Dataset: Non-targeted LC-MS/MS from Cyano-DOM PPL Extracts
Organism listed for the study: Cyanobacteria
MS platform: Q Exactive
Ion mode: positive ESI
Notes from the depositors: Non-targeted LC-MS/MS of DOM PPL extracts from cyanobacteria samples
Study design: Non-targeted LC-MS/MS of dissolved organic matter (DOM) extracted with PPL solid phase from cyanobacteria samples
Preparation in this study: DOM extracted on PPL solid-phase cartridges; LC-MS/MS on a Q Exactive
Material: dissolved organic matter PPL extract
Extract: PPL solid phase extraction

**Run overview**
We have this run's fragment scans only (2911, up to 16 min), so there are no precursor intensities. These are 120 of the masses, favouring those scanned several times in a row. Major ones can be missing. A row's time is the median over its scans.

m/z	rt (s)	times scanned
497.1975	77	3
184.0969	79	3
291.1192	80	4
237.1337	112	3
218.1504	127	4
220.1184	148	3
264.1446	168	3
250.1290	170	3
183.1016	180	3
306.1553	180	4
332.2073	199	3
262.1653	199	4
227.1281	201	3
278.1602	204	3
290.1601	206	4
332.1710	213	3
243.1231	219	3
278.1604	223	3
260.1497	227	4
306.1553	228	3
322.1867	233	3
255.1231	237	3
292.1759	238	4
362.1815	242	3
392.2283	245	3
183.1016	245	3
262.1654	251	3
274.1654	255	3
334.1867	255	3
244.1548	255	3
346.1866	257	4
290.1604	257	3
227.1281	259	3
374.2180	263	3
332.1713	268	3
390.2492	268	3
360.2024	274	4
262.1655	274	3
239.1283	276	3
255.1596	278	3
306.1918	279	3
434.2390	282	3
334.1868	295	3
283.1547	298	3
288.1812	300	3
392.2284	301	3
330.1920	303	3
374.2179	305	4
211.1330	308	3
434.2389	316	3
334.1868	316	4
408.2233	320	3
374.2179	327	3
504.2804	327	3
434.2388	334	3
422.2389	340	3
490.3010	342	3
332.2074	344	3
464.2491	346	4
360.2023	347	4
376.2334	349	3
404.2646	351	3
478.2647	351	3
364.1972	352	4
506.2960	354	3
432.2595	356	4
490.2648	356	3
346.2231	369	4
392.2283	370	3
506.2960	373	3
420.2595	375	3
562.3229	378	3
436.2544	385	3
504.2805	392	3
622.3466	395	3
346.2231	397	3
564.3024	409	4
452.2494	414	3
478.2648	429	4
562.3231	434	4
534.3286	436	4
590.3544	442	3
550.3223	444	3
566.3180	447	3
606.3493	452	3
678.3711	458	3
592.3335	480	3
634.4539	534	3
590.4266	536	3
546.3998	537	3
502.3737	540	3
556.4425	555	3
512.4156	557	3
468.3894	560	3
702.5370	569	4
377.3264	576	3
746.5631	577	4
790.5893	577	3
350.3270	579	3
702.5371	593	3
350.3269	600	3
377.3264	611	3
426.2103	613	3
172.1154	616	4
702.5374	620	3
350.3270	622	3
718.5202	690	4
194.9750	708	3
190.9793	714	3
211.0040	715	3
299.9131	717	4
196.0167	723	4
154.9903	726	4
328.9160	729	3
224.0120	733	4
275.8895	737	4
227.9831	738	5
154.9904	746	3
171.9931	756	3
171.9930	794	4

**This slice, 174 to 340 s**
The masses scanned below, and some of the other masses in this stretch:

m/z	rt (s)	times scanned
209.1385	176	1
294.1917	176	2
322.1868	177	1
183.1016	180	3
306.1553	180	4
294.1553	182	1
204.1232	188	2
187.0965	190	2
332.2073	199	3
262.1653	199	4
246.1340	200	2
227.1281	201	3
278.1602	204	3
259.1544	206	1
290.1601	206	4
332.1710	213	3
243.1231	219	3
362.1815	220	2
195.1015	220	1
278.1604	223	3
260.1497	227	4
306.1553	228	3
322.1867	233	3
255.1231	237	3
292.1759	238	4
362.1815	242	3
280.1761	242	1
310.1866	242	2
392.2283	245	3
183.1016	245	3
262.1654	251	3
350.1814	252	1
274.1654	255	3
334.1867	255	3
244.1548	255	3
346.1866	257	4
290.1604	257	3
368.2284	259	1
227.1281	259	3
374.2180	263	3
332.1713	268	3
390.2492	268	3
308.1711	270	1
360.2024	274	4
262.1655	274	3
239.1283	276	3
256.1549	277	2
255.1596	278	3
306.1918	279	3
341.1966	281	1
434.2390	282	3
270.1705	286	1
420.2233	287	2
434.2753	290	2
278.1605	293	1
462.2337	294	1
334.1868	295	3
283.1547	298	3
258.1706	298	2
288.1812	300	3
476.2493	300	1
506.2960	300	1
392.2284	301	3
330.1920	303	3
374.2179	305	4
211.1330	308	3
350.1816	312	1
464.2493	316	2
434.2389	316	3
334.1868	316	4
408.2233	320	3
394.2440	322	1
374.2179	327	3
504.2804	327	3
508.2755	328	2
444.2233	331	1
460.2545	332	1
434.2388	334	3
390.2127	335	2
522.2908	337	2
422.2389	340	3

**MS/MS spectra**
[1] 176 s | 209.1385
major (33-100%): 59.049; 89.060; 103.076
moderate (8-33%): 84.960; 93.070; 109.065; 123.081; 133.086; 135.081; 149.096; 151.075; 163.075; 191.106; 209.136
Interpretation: Tentatively COCCOCCOCCOCCO or a related isomer (C9H20O5, [M+H]+).
Chance of each structure for C9H20O5 [M+H]+: COCCOCCOCCOCCO (0.42); other (0.58)
Peak assignments: 209.136: C9H21O5+ precursor; 133.086: C6H13O3+ (C3H8O2 lost); 109.065: C7H9O+; 103.076: C5H11O2+; 93.070: C7H9+; 89.060: C4H9O2+; 59.049: C3H7O+

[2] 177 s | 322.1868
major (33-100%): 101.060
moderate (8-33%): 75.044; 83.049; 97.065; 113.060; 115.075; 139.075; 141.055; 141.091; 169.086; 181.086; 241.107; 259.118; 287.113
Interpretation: Likely formula C14H24O7 ([M+NH4]+, ion C14H28NO7+).
Peak assignments: 259.118: C12H19O6+; 241.107: C12H17O5+; 169.086: C9H13O3+; 141.091: C8H13O2+; 141.055: C7H9O3+; 139.075: C8H11O2+; 115.075: C6H11O2+; 113.060: C6H9O2+; 101.060: C5H9O2+; 97.065: C6H9O+; 83.049: C5H7O+; 75.044: C3H7O2+

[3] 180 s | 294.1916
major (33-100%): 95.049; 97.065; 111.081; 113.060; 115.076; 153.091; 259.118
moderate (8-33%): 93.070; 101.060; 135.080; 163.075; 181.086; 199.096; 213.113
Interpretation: Likely formula C13H24O6 ([M+NH4]+, ion C13H28NO6+). A better scan would help confirm this.
Peak assignments: 213.113: C11H17O4+; 199.096: C10H15O4+; 181.086: C10H13O3+; 163.075: C10H11O2+; 153.091: C9H13O2+; 135.080: C9H11O+; 115.076: C6H11O2+; 113.060: C6H9O2+; 111.081: C7H11O+; 101.060: C5H9O2+; 97.065: C6H9O+; 95.049: C6H7O+; 93.070: C7H9+

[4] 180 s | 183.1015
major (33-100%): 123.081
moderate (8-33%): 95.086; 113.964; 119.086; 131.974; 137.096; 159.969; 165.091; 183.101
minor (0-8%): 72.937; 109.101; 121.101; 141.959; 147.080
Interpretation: Likely formula C10H14O3 ([M+H]+, ion C10H15O3+).
Peak assignments: 183.101: C10H15O3+ precursor; 165.091: C10H13O2+ (H2O lost); 147.080: C10H11O+ (2 H2O lost); 137.096: C9H13O+ (CH2O2 lost); 121.101: C9H13+ (CH2O3 lost); 119.086: C9H11+ (CH2O2 + H2O lost); 95.086: C7H11+ (C3H4O3 lost)

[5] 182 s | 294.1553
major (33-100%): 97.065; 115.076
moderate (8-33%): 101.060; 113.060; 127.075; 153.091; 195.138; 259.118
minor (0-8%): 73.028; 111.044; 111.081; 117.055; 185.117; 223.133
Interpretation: Ion formula C12H24NO7+; adduct and structure open. Another ion of the same compound would help confirm this.
Peak assignments: 259.118: C12H19O6+ (H2O + NH3 lost); 185.117: C10H17O3+; 153.091: C9H13O2+; 127.075: C7H11O2+; 117.055: C5H9O3+; 115.076: C6H11O2+; 113.060: C6H9O2+; 111.081: C7H11O+; 111.044: C6H7O2+; 101.060: C5H9O2+; 97.065: C6H9O+; 73.028: C3H5O2+

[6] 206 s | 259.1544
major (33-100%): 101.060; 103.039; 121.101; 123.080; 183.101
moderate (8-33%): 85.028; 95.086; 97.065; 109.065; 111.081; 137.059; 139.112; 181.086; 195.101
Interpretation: Tentative composition C13H23O5+.
Peak assignments: 195.101: C11H15O3+; 183.101: C10H15O3+ (C3H8O2 lost); 181.086: C10H13O3+; 139.112: C9H15O+; 137.059: C8H9O2+; 121.101: C9H13+; 111.081: C7H11O+; 109.065: C7H9O+; 103.039: C4H7O3+; 101.060: C5H9O2+; 97.065: C6H9O+; 95.086: C7H11+; 85.028: C4H5O2+

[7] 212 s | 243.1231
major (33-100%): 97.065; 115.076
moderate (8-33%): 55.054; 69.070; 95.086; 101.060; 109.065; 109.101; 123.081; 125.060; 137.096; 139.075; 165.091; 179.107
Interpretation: Ion formula C12H19O5+; adduct and structure open.
Peak assignments: 179.107: C11H15O2+ (CH2O2 + H2O lost); 165.091: C10H13O2+ (C2H6O3 lost); 139.075: C8H11O2+; 137.096: C9H13O+; 125.060: C7H9O2+; 115.076: C6H11O2+; 109.101: C8H13+; 109.065: C7H9O+; 101.060: C5H9O2+; 97.065: C6H9O+; 95.086: C7H11+; 69.070: C5H9+; 55.054: C4H7+

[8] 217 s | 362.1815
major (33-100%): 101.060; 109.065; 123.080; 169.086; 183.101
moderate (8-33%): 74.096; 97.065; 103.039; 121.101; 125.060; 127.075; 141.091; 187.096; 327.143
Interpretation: Likely formula C16H24O8 ([M+NH4]+, ion C16H28NO8+).
Peak assignments: 327.143: C16H23O7+ (H2O + NH3 lost); 187.096: C9H15O4+; 183.101: C10H15O3+; 169.086: C9H13O3+; 141.091: C8H13O2+; 127.075: C7H11O2+; 125.060: C7H9O2+; 121.101: C9H13+; 109.065: C7H9O+; 103.039: C4H7O3+; 101.060: C5H9O2+; 97.065: C6H9O+

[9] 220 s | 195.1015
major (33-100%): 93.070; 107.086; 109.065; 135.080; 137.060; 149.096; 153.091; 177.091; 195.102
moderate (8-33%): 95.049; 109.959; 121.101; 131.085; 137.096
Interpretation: Ion formula C11H15O3+; adduct and structure open.
Peak assignments: 195.102: C11H15O3+ precursor; 177.091: C11H13O2+ (H2O lost); 153.091: C9H13O2+ (C2H2O lost); 149.096: C10H13O+ (CH2O2 lost); 137.096: C9H13O+ (C2H2O2 lost); 137.060: C8H9O2+ (C3H6O lost); 135.080: C9H11O+ (C2H4O2 lost); 131.085: C10H11+ (CH2O2 + H2O lost); 121.101: C9H13+ (C2H2O3 lost); 109.065: C7H9O+ (C4H6O2 lost); 107.086: C8H11+ (C3H4O3 lost); 95.049: C6H7O+; 93.070: C7H9+

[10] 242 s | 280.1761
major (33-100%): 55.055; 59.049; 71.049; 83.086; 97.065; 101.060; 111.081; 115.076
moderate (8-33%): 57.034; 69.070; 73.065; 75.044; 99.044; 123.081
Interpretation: Likely formula C12H22O6 ([M+NH4]+, ion C12H26NO6+).
Peak assignments: 115.076: C6H11O2+; 111.081: C7H11O+; 101.060: C5H9O2+; 99.044: C5H7O2+; 97.065: C6H9O+; 83.086: C6H11+; 75.044: C3H7O2+; 73.065: C4H9O+; 71.049: C4H7O+; 69.070: C5H9+; 59.049: C3H7O+; 57.034: C3H5O+; 55.055: C4H7+

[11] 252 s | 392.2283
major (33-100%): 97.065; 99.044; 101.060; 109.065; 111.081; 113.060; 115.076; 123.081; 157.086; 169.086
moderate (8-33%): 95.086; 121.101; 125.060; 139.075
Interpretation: Tentative composition C18H34NO8+.
Peak assignments: 169.086: C9H13O3+; 157.086: C8H13O3+; 139.075: C8H11O2+; 125.060: C7H9O2+; 121.101: C9H13+; 115.076: C6H11O2+; 113.060: C6H9O2+; 111.081: C7H11O+; 109.065: C7H9O+; 101.060: C5H9O2+; 99.044: C5H7O2+; 97.065: C6H9O+; 95.086: C7H11+

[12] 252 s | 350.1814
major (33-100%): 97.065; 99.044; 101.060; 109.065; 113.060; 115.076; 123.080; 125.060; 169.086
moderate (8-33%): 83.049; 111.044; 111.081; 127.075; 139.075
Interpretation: Likely formula C15H24O8 ([M+NH4]+, ion C15H28NO8+).
Peak assignments: 169.086: C9H13O3+; 139.075: C8H11O2+; 127.075: C7H11O2+; 125.060: C7H9O2+; 115.076: C6H11O2+; 113.060: C6H9O2+; 111.081: C7H11O+; 111.044: C6H7O2+; 109.065: C7H9O+; 101.060: C5H9O2+; 99.044: C5H7O2+; 97.065: C6H9O+; 83.049: C5H7O+

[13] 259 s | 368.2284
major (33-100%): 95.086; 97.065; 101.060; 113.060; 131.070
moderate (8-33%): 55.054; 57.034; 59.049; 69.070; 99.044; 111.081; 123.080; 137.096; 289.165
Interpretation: Likely formula C16H30O8 ([M+NH4]+, ion C16H34NO8+).
Peak assignments: 289.165: C14H25O6+; 137.096: C9H13O+; 131.070: C6H11O3+; 113.060: C6H9O2+; 111.081: C7H11O+; 101.060: C5H9O2+; 99.044: C5H7O2+; 97.065: C6H9O+; 95.086: C7H11+; 69.070: C5H9+; 59.049: C3H7O+; 57.034: C3H5O+; 55.054: C4H7+

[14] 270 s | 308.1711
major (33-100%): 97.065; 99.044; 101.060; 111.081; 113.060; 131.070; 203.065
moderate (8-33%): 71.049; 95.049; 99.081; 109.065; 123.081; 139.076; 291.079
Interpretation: Likely formula C13H22O7 ([M+NH4]+, ion C13H26NO7+).
Peak assignments: 139.076: C8H11O2+; 131.070: C6H11O3+; 113.060: C6H9O2+; 111.081: C7H11O+; 109.065: C7H9O+; 101.060: C5H9O2+; 99.081: C6H11O+; 99.044: C5H7O2+; 97.065: C6H9O+; 95.049: C6H7O+; 71.049: C4H7O+

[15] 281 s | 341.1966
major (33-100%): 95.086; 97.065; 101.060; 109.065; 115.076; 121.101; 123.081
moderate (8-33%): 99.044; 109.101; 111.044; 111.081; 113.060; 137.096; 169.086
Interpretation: Tentative composition C18H29O6+.
Peak assignments: 169.086: C9H13O3+; 137.096: C9H13O+; 121.101: C9H13+; 115.076: C6H11O2+; 113.060: C6H9O2+; 111.081: C7H11O+; 111.044: C6H7O2+; 109.101: C8H13+; 109.065: C7H9O+; 101.060: C5H9O2+; 99.044: C5H7O2+; 97.065: C6H9O+; 95.086: C7H11+

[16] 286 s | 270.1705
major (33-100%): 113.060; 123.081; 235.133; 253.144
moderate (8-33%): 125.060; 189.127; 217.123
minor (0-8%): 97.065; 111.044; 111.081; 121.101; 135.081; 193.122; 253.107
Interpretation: Ion formula C14H24NO4+; adduct and structure open.
Peak assignments: 253.144: C14H21O4+ (NH3 lost); 235.133: C14H19O3+ (H2O + NH3 lost); 217.123: C14H17O2+ (2 H2O + NH3 lost); 193.122: C12H17O2+ (C2H7NO2 lost); 189.127: C13H17O+; 135.081: C9H11O+; 125.060: C7H9O2+; 121.101: C9H13+; 113.060: C6H9O2+; 111.081: C7H11O+; 111.044: C6H7O2+; 97.065: C6H9O+

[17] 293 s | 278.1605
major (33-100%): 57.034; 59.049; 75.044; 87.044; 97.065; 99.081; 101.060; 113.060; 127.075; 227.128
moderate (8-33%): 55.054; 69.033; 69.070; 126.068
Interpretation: Likely formula C12H20O6 ([M+NH4]+, ion C12H24NO6+).
Peak assignments: 127.075: C7H11O2+; 113.060: C6H9O2+; 101.060: C5H9O2+; 99.081: C6H11O+; 97.065: C6H9O+; 87.044: C4H7O2+; 75.044: C3H7O2+; 69.070: C5H9+; 69.033: C4H5O+; 59.049: C3H7O+; 57.034: C3H5O+; 55.054: C4H7+

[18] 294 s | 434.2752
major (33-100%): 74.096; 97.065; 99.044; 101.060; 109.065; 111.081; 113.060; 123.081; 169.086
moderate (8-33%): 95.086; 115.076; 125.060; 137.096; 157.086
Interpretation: Tentative composition C21H40NO8+.
Peak assignments: 169.086: C9H13O3+; 157.086: C8H13O3+; 137.096: C9H13O+; 125.060: C7H9O2+; 115.076: C6H11O2+; 113.060: C6H9O2+; 111.081: C7H11O+; 109.065: C7H9O+; 101.060: C5H9O2+; 99.044: C5H7O2+; 97.065: C6H9O+; 95.086: C7H11+

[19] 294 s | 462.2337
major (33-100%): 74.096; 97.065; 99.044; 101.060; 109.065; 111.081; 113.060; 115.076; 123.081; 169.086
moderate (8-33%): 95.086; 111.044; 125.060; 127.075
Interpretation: Ion formula C21H36NO10+; adduct and structure open.
Peak assignments: 169.086: C9H13O3+; 127.075: C7H11O2+; 125.060: C7H9O2+; 115.076: C6H11O2+; 113.060: C6H9O2+; 111.081: C7H11O+; 111.044: C6H7O2+; 109.065: C7H9O+; 101.060: C5H9O2+; 99.044: C5H7O2+; 97.065: C6H9O+; 95.086: C7H11+

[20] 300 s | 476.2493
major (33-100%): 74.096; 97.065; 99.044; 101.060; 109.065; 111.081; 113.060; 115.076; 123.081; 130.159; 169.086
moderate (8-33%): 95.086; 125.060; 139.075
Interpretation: Tentative composition C22H38NO10+.
Peak assignments: 169.086: C9H13O3+; 139.075: C8H11O2+; 125.060: C7H9O2+; 115.076: C6H11O2+; 113.060: C6H9O2+; 111.081: C7H11O+; 109.065: C7H9O+; 101.060: C5H9O2+; 99.044: C5H7O2+; 97.065: C6H9O+; 95.086: C7H11+

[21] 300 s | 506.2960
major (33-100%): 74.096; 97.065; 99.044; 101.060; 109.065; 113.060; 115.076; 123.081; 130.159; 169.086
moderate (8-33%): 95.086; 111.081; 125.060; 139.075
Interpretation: Small ions: 130.159 C8H20N+, 95.086 C7H11+, 74.096 C4H12N+. Candidate ion formulas, none certain: C24H44NO10+ 0.43.

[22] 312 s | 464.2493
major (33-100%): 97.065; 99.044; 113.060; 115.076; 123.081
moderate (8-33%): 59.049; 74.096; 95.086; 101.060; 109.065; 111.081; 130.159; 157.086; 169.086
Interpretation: Tentative composition C21H38NO10+. The call may need more than this one scan.
Peak assignments: 169.086: C9H13O3+; 157.086: C8H13O3+; 115.076: C6H11O2+; 113.060: C6H9O2+; 111.081: C7H11O+; 109.065: C7H9O+; 101.060: C5H9O2+; 99.044: C5H7O2+; 97.065: C6H9O+; 95.086: C7H11+; 59.049: C3H7O+

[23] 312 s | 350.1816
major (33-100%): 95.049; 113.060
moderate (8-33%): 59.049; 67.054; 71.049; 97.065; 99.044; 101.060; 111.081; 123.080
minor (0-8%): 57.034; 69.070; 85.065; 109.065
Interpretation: Tentative composition C15H28NO8+.
Peak assignments: 113.060: C6H9O2+; 111.081: C7H11O+; 109.065: C7H9O+; 101.060: C5H9O2+; 99.044: C5H7O2+; 97.065: C6H9O+; 95.049: C6H7O+; 85.065: C5H9O+; 71.049: C4H7O+; 69.070: C5H9+; 67.054: C5H7+; 59.049: C3H7O+; 57.034: C3H5O+

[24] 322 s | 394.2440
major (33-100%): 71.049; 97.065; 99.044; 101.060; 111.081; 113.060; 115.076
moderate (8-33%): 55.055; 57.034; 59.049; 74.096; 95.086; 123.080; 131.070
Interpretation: Ion formula C18H36NO8+; adduct and structure open. Another ion of the same compound would help confirm this.
Peak assignments: 131.070: C6H11O3+; 115.076: C6H11O2+; 113.060: C6H9O2+; 111.081: C7H11O+; 101.060: C5H9O2+; 99.044: C5H7O2+; 97.065: C6H9O+; 95.086: C7H11+; 74.096: C4H12N+; 71.049: C4H7O+; 59.049: C3H7O+; 57.034: C3H5O+; 55.055: C4H7+

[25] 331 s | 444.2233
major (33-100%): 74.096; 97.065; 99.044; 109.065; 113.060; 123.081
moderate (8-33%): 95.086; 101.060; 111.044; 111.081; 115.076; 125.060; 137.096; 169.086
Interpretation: Tentative composition C19H35NNaO9+. Another ion of the same compound would help confirm this.
Peak assignments: 169.086: C9H13O3+; 137.096: C9H13O+; 125.060: C7H9O2+; 115.076: C6H11O2+; 113.060: C6H9O2+; 111.081: C7H11O+; 111.044: C6H7O2+; 109.065: C7H9O+; 101.060: C5H9O2+; 99.044: C5H7O2+; 97.065: C6H9O+; 95.086: C7H11+; 74.096: C4H12N+

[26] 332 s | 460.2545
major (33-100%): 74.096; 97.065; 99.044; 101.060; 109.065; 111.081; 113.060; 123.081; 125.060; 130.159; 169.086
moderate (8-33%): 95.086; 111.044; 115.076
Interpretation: Ion formula C22H38NO9+; adduct and structure open.
Peak assignments: 169.086: C9H13O3+; 125.060: C7H9O2+; 115.076: C6H11O2+; 113.060: C6H9O2+; 111.081: C7H11O+; 111.044: C6H7O2+; 109.065: C7H9O+; 101.060: C5H9O2+; 99.044: C5H7O2+; 97.065: C6H9O+; 95.086: C7H11+

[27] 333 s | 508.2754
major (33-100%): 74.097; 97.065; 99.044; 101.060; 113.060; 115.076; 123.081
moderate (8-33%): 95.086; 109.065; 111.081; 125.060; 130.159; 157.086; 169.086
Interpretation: Tentative composition C23H42NO11+.
Peak assignments: 169.086: C9H13O3+; 157.086: C8H13O3+; 125.060: C7H9O2+; 115.076: C6H11O2+; 113.060: C6H9O2+; 111.081: C7H11O+; 109.065: C7H9O+; 101.060: C5H9O2+; 99.044: C5H7O2+; 97.065: C6H9O+; 95.086: C7H11+

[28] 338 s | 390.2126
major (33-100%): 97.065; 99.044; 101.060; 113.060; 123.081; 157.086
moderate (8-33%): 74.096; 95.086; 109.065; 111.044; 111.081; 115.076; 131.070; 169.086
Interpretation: Ion formula C18H32NO8+; adduct and structure open.
Peak assignments: 169.086: C9H13O3+; 157.086: C8H13O3+; 131.070: C6H11O3+; 115.076: C6H11O2+; 113.060: C6H9O2+; 111.081: C7H11O+; 111.044: C6H7O2+; 109.065: C7H9O+; 101.060: C5H9O2+; 99.044: C5H7O2+; 97.065: C6H9O+; 95.086: C7H11+

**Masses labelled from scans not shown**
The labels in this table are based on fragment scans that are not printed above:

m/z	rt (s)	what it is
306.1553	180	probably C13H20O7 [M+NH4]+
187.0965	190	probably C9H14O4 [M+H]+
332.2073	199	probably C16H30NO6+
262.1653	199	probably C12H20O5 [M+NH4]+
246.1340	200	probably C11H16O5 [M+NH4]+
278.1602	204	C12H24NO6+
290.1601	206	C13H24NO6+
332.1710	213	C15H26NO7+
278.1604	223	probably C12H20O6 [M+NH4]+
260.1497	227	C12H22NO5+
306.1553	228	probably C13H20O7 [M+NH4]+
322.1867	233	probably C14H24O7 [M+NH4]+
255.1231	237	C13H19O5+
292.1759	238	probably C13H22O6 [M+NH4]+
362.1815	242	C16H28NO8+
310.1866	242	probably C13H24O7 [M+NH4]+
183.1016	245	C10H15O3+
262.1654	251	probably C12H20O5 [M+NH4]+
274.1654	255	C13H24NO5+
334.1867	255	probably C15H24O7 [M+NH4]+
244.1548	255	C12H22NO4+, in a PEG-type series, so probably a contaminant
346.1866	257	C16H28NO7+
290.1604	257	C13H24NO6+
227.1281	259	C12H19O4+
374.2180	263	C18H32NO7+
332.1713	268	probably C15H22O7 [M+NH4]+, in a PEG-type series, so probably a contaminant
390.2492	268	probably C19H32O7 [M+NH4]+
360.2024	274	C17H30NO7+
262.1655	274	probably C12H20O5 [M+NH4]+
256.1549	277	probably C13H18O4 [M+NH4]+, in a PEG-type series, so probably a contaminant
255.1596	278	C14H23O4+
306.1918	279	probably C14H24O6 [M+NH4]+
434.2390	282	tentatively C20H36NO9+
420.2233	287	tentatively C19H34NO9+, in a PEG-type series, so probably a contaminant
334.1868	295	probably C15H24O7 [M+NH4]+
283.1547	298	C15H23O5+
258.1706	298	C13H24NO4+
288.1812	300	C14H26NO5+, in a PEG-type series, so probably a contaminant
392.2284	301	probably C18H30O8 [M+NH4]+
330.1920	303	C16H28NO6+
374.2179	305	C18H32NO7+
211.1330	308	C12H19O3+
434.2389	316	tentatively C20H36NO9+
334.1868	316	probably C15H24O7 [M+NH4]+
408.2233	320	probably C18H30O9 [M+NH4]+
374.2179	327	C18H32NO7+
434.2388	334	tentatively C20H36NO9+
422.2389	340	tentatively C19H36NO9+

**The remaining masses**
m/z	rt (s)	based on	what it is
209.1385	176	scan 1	tentatively COCCOCCOCCOCCO or an isomer, C9H20O5 [M+H]+, usually a lab contaminant
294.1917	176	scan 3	probably C13H24O6 [M+NH4]+
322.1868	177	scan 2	probably C14H24O7 [M+NH4]+
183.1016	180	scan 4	probably C10H14O3 [M+H]+
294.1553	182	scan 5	probably C12H24NO7+
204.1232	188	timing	probably [M+NH4]+ of the molecule that gives 187.0965 (C9H14O4)
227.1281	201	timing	probably [M+H-H2O]+ of the molecule that gives 262.1653 (C12H20O5)
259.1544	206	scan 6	tentatively C13H23O5+
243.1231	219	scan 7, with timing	probably [M+H-H2O]+ of the molecule that gives 278.1604 (C12H20O6)
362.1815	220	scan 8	probably C16H24O8 [M+NH4]+
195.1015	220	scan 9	C11H15O3+
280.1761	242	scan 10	probably C12H22O6 [M+NH4]+
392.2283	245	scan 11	tentatively C18H34NO8+
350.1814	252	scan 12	probably C15H24O8 [M+NH4]+
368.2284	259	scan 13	probably C16H30O8 [M+NH4]+
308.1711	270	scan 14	probably C13H22O7 [M+NH4]+
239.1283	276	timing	probably [M+H]+ of the molecule that gives 256.1549 (C13H18O4), in a PEG-type series, so probably a contaminant
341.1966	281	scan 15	tentatively C18H29O6+
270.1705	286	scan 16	C14H24NO4+
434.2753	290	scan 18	tentatively C21H40NO8+
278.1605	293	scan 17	probably C12H20O6 [M+NH4]+
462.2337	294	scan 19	C21H36NO10+
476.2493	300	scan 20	tentatively C22H38NO10+
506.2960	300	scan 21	unknown
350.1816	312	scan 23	tentatively C15H28NO8+
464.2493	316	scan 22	tentatively C21H38NO10+, in a PEG-type series, so probably a contaminant
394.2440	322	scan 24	probably C18H36NO8+
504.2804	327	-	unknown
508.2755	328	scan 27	tentatively C23H42NO11+, in a PEG-type series, so probably a contaminant
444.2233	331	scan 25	tentatively C19H35NNaO9+
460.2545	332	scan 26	C22H38NO9+
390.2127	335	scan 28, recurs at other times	C18H32NO8+ (perhaps background, or a peak's tail)
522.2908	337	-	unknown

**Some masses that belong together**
- At 190 s, 2 masses probably come from one molecule, C9H14O4: 187.0965 [M+H]+ and 204.1232 [M+NH4]+.
- At 199 s, 2 masses probably come from one molecule, C12H20O5: 262.1653 [M+NH4]+ and 227.1281 [M+H-H2O]+.
- At 223 s, 2 masses probably come from one molecule, C12H20O6: 278.1604 [M+NH4]+ and 243.1231 [M+H-H2O]+.
- At 277 s, 2 masses probably come from one molecule, C13H18O4, in a PEG-type series, so probably a contaminant: 256.1549 [M+NH4]+ and 239.1283 [M+H]+.